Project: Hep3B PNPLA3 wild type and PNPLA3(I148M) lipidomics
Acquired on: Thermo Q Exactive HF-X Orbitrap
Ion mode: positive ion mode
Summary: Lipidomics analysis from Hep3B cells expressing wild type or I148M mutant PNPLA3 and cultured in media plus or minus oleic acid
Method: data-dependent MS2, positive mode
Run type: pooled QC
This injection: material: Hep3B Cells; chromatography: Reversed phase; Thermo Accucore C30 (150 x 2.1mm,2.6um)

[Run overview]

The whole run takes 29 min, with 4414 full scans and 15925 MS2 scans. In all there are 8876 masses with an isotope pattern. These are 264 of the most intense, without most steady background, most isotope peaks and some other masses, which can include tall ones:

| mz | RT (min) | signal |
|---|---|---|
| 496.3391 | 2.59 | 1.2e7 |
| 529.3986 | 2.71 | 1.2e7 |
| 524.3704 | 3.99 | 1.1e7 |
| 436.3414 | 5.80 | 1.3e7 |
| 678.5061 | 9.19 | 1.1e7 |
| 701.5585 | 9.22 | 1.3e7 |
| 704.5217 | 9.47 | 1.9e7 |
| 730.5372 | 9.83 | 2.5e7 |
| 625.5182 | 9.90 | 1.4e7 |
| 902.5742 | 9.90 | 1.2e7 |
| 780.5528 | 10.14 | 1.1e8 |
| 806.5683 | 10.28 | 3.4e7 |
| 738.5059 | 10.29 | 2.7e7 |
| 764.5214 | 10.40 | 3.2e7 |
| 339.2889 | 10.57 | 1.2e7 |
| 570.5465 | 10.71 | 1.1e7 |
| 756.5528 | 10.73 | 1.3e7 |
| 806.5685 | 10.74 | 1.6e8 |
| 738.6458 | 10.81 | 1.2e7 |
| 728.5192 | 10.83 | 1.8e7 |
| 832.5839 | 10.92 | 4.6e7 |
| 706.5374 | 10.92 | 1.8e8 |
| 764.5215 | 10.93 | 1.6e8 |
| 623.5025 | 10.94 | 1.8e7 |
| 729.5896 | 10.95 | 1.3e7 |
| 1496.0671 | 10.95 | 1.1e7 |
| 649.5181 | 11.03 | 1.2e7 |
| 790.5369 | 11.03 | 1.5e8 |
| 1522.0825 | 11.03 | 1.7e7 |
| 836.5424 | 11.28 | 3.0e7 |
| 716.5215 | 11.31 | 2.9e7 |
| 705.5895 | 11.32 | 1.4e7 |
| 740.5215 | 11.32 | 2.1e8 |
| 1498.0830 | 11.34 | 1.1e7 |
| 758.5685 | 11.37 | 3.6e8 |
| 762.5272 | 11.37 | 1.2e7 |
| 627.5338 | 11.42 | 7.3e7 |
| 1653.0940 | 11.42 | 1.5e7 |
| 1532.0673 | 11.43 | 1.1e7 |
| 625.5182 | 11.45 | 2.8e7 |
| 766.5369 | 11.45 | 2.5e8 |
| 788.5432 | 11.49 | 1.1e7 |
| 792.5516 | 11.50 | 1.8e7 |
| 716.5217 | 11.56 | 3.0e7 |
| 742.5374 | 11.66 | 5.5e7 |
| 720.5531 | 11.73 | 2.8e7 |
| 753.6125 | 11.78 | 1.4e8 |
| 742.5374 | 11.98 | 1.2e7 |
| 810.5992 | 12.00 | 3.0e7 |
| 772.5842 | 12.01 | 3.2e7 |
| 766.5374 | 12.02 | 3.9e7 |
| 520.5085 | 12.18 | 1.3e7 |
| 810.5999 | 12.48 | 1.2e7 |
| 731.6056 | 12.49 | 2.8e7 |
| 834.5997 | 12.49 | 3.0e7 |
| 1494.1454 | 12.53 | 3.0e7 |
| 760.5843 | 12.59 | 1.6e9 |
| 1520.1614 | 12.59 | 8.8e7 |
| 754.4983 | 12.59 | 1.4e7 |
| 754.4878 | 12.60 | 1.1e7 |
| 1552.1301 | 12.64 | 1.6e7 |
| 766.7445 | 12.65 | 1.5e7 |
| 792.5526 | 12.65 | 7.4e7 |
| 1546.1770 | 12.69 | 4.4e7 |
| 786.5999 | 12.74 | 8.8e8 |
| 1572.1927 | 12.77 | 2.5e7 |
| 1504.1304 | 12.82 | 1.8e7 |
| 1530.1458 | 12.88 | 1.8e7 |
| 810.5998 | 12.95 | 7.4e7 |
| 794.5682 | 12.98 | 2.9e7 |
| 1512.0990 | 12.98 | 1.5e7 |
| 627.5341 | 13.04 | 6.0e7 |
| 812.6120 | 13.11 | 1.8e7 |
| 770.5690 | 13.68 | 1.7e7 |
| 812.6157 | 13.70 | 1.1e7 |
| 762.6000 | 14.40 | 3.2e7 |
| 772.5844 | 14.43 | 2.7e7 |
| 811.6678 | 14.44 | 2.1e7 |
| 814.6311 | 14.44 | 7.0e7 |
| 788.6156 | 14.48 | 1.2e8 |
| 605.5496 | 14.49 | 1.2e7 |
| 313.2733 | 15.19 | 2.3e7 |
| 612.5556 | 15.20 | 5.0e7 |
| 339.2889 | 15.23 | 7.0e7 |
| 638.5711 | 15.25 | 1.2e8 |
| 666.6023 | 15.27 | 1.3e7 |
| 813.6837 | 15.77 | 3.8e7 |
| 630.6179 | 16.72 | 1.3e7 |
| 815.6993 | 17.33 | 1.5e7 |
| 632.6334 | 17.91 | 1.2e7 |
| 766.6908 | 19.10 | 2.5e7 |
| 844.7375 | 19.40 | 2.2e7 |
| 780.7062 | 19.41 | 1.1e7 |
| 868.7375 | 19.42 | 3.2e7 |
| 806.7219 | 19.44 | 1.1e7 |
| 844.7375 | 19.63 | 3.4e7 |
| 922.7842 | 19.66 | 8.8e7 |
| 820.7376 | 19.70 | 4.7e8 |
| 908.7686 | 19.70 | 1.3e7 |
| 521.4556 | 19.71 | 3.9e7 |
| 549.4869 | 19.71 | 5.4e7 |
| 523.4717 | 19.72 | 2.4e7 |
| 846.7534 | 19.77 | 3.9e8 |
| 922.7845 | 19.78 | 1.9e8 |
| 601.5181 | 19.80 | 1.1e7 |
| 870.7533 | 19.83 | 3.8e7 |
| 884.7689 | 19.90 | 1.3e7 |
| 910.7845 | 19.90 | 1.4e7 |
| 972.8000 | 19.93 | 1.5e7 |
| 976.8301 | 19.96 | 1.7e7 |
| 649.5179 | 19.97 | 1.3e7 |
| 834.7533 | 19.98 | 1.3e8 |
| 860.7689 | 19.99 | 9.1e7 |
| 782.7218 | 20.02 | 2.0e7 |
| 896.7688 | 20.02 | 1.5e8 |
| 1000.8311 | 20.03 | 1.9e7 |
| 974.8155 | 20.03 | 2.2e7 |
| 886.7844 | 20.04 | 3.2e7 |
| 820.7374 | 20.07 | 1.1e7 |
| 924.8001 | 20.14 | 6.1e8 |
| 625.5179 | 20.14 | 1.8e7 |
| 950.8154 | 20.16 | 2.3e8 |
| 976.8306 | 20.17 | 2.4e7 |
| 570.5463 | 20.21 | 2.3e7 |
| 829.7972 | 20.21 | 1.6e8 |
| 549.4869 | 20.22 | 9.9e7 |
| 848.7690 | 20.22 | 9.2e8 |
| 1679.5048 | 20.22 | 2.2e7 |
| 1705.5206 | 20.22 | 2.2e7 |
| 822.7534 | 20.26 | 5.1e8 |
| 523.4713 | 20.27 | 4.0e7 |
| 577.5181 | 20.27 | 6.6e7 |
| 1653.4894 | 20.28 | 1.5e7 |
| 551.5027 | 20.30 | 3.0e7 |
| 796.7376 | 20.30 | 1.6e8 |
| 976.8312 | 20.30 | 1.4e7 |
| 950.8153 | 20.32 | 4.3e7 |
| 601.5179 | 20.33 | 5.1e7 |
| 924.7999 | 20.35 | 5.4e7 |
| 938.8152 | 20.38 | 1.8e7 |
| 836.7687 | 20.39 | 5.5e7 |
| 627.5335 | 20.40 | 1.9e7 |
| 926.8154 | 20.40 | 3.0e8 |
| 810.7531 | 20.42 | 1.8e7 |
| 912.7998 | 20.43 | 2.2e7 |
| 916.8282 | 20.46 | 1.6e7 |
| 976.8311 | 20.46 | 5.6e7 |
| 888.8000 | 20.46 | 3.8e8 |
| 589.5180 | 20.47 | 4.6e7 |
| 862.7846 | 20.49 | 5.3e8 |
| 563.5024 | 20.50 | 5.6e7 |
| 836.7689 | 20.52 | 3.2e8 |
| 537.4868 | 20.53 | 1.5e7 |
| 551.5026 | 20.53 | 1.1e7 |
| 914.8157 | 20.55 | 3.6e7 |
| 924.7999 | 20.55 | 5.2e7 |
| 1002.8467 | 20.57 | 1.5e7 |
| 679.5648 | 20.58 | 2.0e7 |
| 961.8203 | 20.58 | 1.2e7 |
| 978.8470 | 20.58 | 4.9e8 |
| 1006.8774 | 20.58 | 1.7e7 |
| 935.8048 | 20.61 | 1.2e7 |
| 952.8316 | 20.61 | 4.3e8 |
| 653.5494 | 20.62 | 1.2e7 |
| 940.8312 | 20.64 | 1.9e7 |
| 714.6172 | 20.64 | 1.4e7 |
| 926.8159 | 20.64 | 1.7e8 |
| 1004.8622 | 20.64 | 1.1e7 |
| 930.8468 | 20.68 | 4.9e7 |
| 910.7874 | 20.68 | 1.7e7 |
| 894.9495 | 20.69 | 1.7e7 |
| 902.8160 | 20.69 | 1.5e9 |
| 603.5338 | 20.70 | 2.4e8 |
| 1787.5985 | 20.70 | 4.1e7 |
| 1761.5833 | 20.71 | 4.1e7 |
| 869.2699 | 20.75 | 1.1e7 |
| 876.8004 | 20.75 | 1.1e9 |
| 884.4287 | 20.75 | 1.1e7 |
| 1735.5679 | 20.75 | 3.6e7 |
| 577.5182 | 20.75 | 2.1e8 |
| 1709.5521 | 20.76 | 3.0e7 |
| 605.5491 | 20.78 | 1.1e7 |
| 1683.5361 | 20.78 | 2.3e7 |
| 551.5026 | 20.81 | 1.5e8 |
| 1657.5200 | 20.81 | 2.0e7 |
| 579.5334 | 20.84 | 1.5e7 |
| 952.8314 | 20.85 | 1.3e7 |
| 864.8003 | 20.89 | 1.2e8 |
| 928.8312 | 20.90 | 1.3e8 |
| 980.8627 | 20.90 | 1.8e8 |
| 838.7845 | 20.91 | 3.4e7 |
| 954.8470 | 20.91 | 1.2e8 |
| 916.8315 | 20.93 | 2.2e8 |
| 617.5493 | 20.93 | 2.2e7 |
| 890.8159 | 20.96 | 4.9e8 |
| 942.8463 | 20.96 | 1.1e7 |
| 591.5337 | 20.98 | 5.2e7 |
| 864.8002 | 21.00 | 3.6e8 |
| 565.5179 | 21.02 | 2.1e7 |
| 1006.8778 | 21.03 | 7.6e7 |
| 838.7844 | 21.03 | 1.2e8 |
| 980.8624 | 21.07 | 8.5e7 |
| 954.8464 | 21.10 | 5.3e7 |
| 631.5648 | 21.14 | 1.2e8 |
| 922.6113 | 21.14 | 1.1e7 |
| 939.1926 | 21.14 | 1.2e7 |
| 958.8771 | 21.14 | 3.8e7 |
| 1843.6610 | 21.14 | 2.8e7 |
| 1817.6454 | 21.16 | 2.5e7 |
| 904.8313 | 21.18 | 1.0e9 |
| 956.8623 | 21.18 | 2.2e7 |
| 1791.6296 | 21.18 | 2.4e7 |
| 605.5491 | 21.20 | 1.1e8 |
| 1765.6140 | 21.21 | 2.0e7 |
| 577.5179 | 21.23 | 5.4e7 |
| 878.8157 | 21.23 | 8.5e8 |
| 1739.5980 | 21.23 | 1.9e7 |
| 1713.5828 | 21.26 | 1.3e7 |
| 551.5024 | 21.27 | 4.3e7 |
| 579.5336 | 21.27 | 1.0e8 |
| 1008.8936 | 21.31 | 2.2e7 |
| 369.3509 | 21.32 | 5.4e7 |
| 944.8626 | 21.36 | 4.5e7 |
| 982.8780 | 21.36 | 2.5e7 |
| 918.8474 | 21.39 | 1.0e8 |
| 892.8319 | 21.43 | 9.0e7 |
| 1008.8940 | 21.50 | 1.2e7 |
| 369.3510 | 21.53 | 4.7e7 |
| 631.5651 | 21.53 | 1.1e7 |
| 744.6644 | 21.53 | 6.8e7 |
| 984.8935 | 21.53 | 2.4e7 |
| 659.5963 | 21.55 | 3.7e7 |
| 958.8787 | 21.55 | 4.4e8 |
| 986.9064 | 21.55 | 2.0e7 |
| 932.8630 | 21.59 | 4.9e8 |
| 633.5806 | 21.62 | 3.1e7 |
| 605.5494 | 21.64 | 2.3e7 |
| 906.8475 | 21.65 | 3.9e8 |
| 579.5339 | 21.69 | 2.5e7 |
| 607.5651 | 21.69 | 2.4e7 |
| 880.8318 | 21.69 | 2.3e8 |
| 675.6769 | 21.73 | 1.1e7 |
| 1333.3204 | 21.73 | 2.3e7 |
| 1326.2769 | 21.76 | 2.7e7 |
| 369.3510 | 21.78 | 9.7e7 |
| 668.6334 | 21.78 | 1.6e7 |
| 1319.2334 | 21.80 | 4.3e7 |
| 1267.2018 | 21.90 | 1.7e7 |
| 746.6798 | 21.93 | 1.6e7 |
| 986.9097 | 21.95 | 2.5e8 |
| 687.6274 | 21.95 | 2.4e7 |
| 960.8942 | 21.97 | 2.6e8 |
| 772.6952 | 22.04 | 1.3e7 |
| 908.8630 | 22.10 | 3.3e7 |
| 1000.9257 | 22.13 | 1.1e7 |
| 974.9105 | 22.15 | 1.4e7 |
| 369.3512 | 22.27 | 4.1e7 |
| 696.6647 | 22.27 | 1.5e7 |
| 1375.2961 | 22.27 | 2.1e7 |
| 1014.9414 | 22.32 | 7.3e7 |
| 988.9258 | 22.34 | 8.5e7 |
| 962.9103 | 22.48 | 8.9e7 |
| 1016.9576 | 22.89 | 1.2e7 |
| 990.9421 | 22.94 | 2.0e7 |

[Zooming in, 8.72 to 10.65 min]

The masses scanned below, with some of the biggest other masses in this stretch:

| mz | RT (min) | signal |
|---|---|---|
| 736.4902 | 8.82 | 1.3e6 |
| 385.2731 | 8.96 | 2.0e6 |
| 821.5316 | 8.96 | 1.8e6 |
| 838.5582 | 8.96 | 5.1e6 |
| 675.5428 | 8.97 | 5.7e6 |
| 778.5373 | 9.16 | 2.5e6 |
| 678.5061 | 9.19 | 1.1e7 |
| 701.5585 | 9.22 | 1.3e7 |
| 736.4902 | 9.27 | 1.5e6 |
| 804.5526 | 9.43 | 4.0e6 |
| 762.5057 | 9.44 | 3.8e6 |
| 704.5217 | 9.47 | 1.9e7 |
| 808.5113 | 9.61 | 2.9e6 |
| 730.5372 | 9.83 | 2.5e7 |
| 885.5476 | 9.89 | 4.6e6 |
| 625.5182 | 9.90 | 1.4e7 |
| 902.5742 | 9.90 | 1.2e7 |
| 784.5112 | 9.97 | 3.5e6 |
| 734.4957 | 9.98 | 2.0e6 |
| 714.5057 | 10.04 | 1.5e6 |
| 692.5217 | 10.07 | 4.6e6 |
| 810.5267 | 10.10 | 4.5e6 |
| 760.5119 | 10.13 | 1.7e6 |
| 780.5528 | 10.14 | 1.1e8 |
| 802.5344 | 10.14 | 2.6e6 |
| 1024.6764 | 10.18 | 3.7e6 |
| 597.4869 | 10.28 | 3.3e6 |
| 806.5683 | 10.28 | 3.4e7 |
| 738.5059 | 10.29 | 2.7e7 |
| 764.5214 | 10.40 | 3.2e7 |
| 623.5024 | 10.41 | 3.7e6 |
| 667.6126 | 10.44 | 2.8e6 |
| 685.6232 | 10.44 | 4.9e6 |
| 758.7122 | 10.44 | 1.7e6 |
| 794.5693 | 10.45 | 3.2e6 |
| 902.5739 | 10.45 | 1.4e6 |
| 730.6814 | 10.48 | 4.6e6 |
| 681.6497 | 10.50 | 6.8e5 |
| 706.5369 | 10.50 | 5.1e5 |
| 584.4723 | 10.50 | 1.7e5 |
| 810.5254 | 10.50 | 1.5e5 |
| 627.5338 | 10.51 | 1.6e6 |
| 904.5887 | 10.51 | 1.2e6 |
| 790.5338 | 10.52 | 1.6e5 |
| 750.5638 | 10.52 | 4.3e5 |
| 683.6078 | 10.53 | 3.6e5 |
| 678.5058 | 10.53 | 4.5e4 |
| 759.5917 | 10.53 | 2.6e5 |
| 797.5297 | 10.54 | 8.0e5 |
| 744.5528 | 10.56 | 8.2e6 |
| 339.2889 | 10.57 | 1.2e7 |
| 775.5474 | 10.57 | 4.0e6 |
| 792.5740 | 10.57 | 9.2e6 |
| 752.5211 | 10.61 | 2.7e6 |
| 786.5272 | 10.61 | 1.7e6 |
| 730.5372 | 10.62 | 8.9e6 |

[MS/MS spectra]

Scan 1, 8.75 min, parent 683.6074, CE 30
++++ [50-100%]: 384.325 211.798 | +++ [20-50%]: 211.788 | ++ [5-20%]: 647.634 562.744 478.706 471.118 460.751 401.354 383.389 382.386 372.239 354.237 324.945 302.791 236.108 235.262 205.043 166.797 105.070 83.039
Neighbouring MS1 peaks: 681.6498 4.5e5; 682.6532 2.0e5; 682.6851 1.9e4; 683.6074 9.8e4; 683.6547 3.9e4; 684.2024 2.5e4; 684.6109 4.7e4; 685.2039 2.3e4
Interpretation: Precursor loses HCl to 647.634.

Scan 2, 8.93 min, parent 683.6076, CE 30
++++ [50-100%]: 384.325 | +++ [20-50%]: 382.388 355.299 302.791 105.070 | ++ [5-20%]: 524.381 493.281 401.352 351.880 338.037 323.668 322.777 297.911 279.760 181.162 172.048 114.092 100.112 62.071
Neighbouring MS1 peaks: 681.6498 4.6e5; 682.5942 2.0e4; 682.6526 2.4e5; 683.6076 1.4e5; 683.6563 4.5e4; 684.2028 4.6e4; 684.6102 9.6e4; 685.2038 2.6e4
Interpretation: Unknown.

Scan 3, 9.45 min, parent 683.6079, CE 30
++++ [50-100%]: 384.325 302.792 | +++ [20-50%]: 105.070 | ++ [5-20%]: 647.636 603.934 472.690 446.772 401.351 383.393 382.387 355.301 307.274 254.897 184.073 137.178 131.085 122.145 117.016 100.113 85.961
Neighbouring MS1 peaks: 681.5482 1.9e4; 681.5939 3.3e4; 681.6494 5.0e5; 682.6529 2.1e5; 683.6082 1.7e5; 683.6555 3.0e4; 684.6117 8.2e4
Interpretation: Unassigned.

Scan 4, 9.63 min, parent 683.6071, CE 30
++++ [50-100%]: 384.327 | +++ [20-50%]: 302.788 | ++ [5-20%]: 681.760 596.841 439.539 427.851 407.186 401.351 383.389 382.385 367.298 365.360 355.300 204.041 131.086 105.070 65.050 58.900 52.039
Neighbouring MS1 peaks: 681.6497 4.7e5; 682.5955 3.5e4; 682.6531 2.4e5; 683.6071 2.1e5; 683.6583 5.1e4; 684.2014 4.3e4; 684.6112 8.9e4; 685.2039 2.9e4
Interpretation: Unassigned.

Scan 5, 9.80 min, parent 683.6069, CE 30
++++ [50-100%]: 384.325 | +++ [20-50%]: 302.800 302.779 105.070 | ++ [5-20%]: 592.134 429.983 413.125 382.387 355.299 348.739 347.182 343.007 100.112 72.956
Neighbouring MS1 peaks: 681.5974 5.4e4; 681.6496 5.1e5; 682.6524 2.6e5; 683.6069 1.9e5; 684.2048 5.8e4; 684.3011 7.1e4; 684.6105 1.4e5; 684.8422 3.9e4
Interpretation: Not annotated.

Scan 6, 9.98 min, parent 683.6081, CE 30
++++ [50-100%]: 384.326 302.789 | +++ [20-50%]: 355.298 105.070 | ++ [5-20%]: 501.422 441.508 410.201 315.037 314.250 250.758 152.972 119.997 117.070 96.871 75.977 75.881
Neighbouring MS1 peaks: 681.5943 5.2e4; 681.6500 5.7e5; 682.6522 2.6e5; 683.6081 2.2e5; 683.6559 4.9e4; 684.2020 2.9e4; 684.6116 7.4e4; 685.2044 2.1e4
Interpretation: Not annotated.

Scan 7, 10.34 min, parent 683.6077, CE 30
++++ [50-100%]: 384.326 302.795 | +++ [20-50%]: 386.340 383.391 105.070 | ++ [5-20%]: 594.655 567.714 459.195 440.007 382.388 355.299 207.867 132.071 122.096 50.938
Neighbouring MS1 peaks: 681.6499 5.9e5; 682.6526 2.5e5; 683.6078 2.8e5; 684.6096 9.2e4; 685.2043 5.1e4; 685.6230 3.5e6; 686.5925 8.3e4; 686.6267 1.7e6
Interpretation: No confident match or formula.

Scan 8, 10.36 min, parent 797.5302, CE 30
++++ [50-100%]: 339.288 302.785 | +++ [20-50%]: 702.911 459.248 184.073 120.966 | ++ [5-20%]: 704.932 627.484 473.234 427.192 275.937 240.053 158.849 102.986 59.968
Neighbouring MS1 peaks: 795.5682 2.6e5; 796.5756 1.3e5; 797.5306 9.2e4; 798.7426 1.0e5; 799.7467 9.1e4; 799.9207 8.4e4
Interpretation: Composition C42H79NaO10P+; not identified further. Another ion of the same compound would help confirm this.

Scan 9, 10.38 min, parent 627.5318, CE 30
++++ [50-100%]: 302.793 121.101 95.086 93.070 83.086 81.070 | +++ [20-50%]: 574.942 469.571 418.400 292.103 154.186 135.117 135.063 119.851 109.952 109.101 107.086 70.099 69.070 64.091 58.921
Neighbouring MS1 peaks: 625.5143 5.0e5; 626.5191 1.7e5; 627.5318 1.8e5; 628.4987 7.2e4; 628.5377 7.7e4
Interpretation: C41H71O4+; most likely C41H72O5 as [M+H-H2O]+. No structure assigned. A better scan would help confirm this. Confidence 0.79.
Peak assignments: 69.070 C5H9+ | 81.070 C6H9+ | 83.086 C6H11+ | 93.070 C7H9+ | 95.086 C7H11+ | 107.086 C8H11+ | 109.101 C8H13+ | 121.101 C9H13+ | 135.117 C10H15+

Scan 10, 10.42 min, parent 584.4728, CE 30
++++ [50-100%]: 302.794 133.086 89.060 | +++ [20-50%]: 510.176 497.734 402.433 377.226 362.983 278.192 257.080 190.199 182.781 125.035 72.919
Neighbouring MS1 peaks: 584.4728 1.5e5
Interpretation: C30H66NO9+; most likely C30H62O9 as [M+NH4]+. No structure assigned. Some main peaks are unassigned, so the spectrum may be mixed.

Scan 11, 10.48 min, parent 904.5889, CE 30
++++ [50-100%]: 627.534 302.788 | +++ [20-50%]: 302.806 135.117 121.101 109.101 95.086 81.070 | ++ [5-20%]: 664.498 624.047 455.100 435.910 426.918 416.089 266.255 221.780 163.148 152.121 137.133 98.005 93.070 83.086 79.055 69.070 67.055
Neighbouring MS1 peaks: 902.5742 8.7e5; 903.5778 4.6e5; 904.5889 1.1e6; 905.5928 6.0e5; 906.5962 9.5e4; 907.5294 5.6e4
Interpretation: Fragments are those of a phosphatidylinositol. Mass fits PI 38:4, C47H83O13P, as [M+NH4]+.
Peak assignments: 67.055 C5H7+ | 69.070 C5H9+ | 79.055 C6H7+ | 81.070 C6H9+ | 83.086 C6H11+ | 93.070 C7H9+ | 95.086 C7H11+ | 109.101 C8H13+ | 121.101 C9H13+ | 135.117 C10H15+ | 137.133 C10H17+ | 163.148 C12H19+ | 416.089 C20H19NO7P+ | 627.534 C41H71O4+

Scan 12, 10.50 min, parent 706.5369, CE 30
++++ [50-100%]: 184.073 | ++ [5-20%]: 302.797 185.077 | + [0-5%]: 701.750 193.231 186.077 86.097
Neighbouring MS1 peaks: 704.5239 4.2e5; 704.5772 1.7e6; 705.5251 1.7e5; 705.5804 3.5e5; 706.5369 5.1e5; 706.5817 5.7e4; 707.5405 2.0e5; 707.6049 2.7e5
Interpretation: PC 30:0, C38H76NO8P, [M+H]+; phosphatidylcholine by its class-specific fragments.
Peak assignments: 184.073 C5H15NO4P+

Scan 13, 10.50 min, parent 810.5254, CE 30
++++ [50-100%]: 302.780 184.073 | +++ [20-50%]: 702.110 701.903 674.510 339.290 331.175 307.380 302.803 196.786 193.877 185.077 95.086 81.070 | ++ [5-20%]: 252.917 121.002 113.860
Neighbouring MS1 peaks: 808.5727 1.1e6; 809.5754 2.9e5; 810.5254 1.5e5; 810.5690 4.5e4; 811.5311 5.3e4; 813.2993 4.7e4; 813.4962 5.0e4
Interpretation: Ion formula probably C44H77NO10P+. A better scan would help confirm this.

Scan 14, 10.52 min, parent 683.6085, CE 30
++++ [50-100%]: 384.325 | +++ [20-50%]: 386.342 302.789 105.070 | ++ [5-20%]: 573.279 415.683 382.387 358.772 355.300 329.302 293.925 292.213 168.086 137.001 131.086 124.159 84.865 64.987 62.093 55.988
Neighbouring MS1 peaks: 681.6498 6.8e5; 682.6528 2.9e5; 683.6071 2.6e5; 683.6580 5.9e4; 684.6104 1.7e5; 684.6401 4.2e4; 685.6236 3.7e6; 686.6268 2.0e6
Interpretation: Unassigned.

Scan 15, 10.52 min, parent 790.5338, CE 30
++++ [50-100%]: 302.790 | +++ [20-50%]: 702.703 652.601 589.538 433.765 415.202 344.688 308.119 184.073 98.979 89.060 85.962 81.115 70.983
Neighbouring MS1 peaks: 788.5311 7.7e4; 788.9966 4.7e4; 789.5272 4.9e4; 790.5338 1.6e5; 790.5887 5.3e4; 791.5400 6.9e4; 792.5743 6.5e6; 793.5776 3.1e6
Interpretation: Ion formula probably C43H78NNaO8P+. Another ion of the same compound would help confirm this. Some main peaks are unassigned, so the spectrum may be mixed.

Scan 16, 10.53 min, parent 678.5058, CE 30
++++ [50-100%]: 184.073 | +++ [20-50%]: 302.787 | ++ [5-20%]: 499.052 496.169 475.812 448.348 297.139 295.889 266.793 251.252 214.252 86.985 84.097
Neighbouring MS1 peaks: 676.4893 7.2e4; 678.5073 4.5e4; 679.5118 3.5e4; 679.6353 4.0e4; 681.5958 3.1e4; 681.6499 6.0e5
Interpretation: phosphatidylcholine; PC 28:0; C36H72NO8P; [M+H]+.
Peak assignments: 184.073 C5H15NO4P+

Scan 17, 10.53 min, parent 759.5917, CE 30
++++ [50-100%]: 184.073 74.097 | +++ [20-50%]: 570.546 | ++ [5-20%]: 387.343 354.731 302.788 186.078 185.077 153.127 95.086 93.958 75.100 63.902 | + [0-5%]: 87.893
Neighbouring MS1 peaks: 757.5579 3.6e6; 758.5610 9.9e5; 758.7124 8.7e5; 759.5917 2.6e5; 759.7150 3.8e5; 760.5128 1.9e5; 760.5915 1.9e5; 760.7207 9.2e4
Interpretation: No confident match or formula. The spectrum may be mixed.

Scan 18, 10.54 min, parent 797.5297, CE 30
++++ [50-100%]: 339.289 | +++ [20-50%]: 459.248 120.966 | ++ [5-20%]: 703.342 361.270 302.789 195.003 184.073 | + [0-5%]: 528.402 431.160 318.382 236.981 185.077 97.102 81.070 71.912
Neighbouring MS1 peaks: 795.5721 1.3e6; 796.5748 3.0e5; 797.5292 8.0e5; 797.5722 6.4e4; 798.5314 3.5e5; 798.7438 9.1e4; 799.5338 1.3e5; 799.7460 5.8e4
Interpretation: Ion formula probably C42H79NaO10P+.
Peak assignments: 195.003 C3H9NaO6P+ | 339.289 C19H40NaO3+

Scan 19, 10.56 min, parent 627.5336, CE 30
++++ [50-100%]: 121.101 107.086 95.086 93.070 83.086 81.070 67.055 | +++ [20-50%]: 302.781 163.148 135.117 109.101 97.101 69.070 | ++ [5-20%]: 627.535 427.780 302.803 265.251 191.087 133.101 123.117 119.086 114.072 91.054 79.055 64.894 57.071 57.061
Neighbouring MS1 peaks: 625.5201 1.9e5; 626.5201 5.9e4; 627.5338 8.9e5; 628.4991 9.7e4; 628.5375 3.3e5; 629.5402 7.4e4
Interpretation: C41H71O4+; most likely C41H72O5 as [M+H-H2O]+. No structure assigned. Confidence 0.84. Class: Glycerolipids.
Peak assignments: 57.071 C4H9+ | 67.055 C5H7+ | 69.070 C5H9+ | 79.055 C6H7+ | 81.070 C6H9+ | 83.086 C6H11+ | 91.054 C7H7+ | 93.070 C7H9+ | 95.086 C7H11+ | 97.101 C7H13+ | 107.086 C8H11+ | 109.101 C8H13+ | 119.086 C9H11+ | 121.101 C9H13+ | 123.117 C9H15+ | 133.101 C10H13+ | 135.117 C10H15+ | 163.148 C12H19+ | 191.087 C15H11+ | 627.535 C41H71O4+ (precursor)

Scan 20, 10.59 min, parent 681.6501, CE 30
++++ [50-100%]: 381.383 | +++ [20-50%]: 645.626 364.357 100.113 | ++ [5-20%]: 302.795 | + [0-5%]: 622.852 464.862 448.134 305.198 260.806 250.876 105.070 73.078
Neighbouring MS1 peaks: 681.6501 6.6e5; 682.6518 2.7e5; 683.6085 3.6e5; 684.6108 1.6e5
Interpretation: Composition C42H85N2O4+; not identified further.

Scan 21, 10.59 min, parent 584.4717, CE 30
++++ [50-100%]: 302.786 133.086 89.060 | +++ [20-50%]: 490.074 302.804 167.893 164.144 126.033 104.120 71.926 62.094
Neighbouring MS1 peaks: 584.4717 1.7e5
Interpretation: Ion formula probably C30H66NO9+. A better scan would help confirm this. Some main peaks are unassigned, so the spectrum may be mixed.

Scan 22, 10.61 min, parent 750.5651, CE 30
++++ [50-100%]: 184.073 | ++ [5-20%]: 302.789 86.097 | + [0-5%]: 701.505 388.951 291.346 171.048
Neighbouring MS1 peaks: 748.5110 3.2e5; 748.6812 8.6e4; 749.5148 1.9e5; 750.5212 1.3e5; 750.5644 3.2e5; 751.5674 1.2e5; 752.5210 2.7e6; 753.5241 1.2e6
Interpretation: Formula candidates: C47H76NO6+ 0.25.

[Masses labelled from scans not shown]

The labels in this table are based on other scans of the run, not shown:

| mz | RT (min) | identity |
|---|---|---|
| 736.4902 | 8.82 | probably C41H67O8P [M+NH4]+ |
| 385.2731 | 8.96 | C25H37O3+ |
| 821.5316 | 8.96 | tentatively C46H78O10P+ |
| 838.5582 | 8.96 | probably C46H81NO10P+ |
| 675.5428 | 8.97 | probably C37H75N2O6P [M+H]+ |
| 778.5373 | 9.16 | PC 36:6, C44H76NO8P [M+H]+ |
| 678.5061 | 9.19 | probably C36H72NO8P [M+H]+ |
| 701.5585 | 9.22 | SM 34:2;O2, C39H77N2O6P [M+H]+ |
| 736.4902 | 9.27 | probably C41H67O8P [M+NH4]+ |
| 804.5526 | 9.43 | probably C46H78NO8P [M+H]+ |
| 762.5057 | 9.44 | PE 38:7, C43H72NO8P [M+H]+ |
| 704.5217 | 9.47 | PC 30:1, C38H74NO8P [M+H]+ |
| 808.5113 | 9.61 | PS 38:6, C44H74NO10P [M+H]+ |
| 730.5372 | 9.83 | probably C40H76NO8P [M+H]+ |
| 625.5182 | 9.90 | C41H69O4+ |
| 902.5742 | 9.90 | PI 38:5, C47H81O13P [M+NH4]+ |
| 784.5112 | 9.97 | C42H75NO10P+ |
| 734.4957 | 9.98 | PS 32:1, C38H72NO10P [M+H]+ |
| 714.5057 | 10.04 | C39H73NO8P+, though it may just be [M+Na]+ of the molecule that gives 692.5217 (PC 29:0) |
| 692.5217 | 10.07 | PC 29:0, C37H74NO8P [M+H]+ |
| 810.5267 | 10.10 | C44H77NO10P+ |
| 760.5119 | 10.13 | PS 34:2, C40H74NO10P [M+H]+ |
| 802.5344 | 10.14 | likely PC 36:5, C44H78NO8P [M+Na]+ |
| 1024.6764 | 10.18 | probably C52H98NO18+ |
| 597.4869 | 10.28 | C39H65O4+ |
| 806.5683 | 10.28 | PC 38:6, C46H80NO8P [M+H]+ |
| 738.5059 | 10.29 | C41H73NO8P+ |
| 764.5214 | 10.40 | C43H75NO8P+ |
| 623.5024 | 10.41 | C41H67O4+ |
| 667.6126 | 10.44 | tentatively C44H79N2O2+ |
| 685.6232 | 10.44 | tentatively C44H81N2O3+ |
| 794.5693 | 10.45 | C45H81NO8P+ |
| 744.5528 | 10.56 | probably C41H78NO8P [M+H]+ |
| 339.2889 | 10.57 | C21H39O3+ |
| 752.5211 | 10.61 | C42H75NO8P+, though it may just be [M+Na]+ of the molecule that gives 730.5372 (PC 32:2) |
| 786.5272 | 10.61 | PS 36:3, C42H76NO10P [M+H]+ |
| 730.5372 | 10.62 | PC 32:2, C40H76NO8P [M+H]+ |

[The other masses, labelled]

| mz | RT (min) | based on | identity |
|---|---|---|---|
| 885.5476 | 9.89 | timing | probably [M+H]+ of the molecule that gives 902.5742 (PI 38:5) |
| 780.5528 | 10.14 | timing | probably [M+H]+ of the molecule that gives 802.5344 (likely PC 36:5) |
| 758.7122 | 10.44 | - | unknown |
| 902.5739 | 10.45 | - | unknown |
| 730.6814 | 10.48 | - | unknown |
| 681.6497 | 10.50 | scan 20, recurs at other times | probably C42H85N2O4+ (perhaps background, or a peak's tail) |
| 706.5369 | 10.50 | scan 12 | PC 30:0, C38H76NO8P [M+H]+ |
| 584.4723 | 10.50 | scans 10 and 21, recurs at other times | probably C30H62O9 [M+NH4]+ (the spectrum may be mixed) (perhaps background, or a peak's tail) |
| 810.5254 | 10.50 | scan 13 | tentatively C44H77NO10P+ |
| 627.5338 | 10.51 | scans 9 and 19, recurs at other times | probably C41H72O5 [M+H-H2O]+ (perhaps background, or a peak's tail) |
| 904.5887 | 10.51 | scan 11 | PI 38:4, C47H83O13P [M+NH4]+ |
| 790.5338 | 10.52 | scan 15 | tentatively C43H78NNaO8P+ (the spectrum may be mixed) |
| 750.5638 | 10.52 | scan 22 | unknown |
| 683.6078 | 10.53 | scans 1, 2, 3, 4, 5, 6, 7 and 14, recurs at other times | unknown (perhaps background, or a peak's tail) |
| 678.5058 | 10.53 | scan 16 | PC 28:0, C36H72NO8P [M+H]+ |
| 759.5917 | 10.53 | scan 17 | unknown |
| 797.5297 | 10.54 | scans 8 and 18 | probably C42H79NaO10P+, which with 775.5474 and 792.5740 fits [M+Na]+ of C42H79O10P |
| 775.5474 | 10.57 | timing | probably [M+H]+ of the molecule that gives 797.5297 (C42H79O10P) |
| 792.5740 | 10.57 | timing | probably [M+NH4]+ of the molecule that gives 797.5297 (C42H79O10P) |

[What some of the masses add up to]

- At 9.90 min, 2 masses probably come from one molecule, PI 38:5 (C47H81O13P): 902.5742 [M+NH4]+ and 885.5476 [M+H]+.
- At 10.14 min, 2 masses probably come from one molecule, likely PC 36:5 (C44H78NO8P): 802.5344 [M+Na]+ and 780.5528 [M+H]+.
- At 10.54 min, 3 masses probably come from one molecule, C42H79O10P: 797.5297 [M+Na]+, 775.5474 [M+H]+ and 792.5740 [M+NH4]+.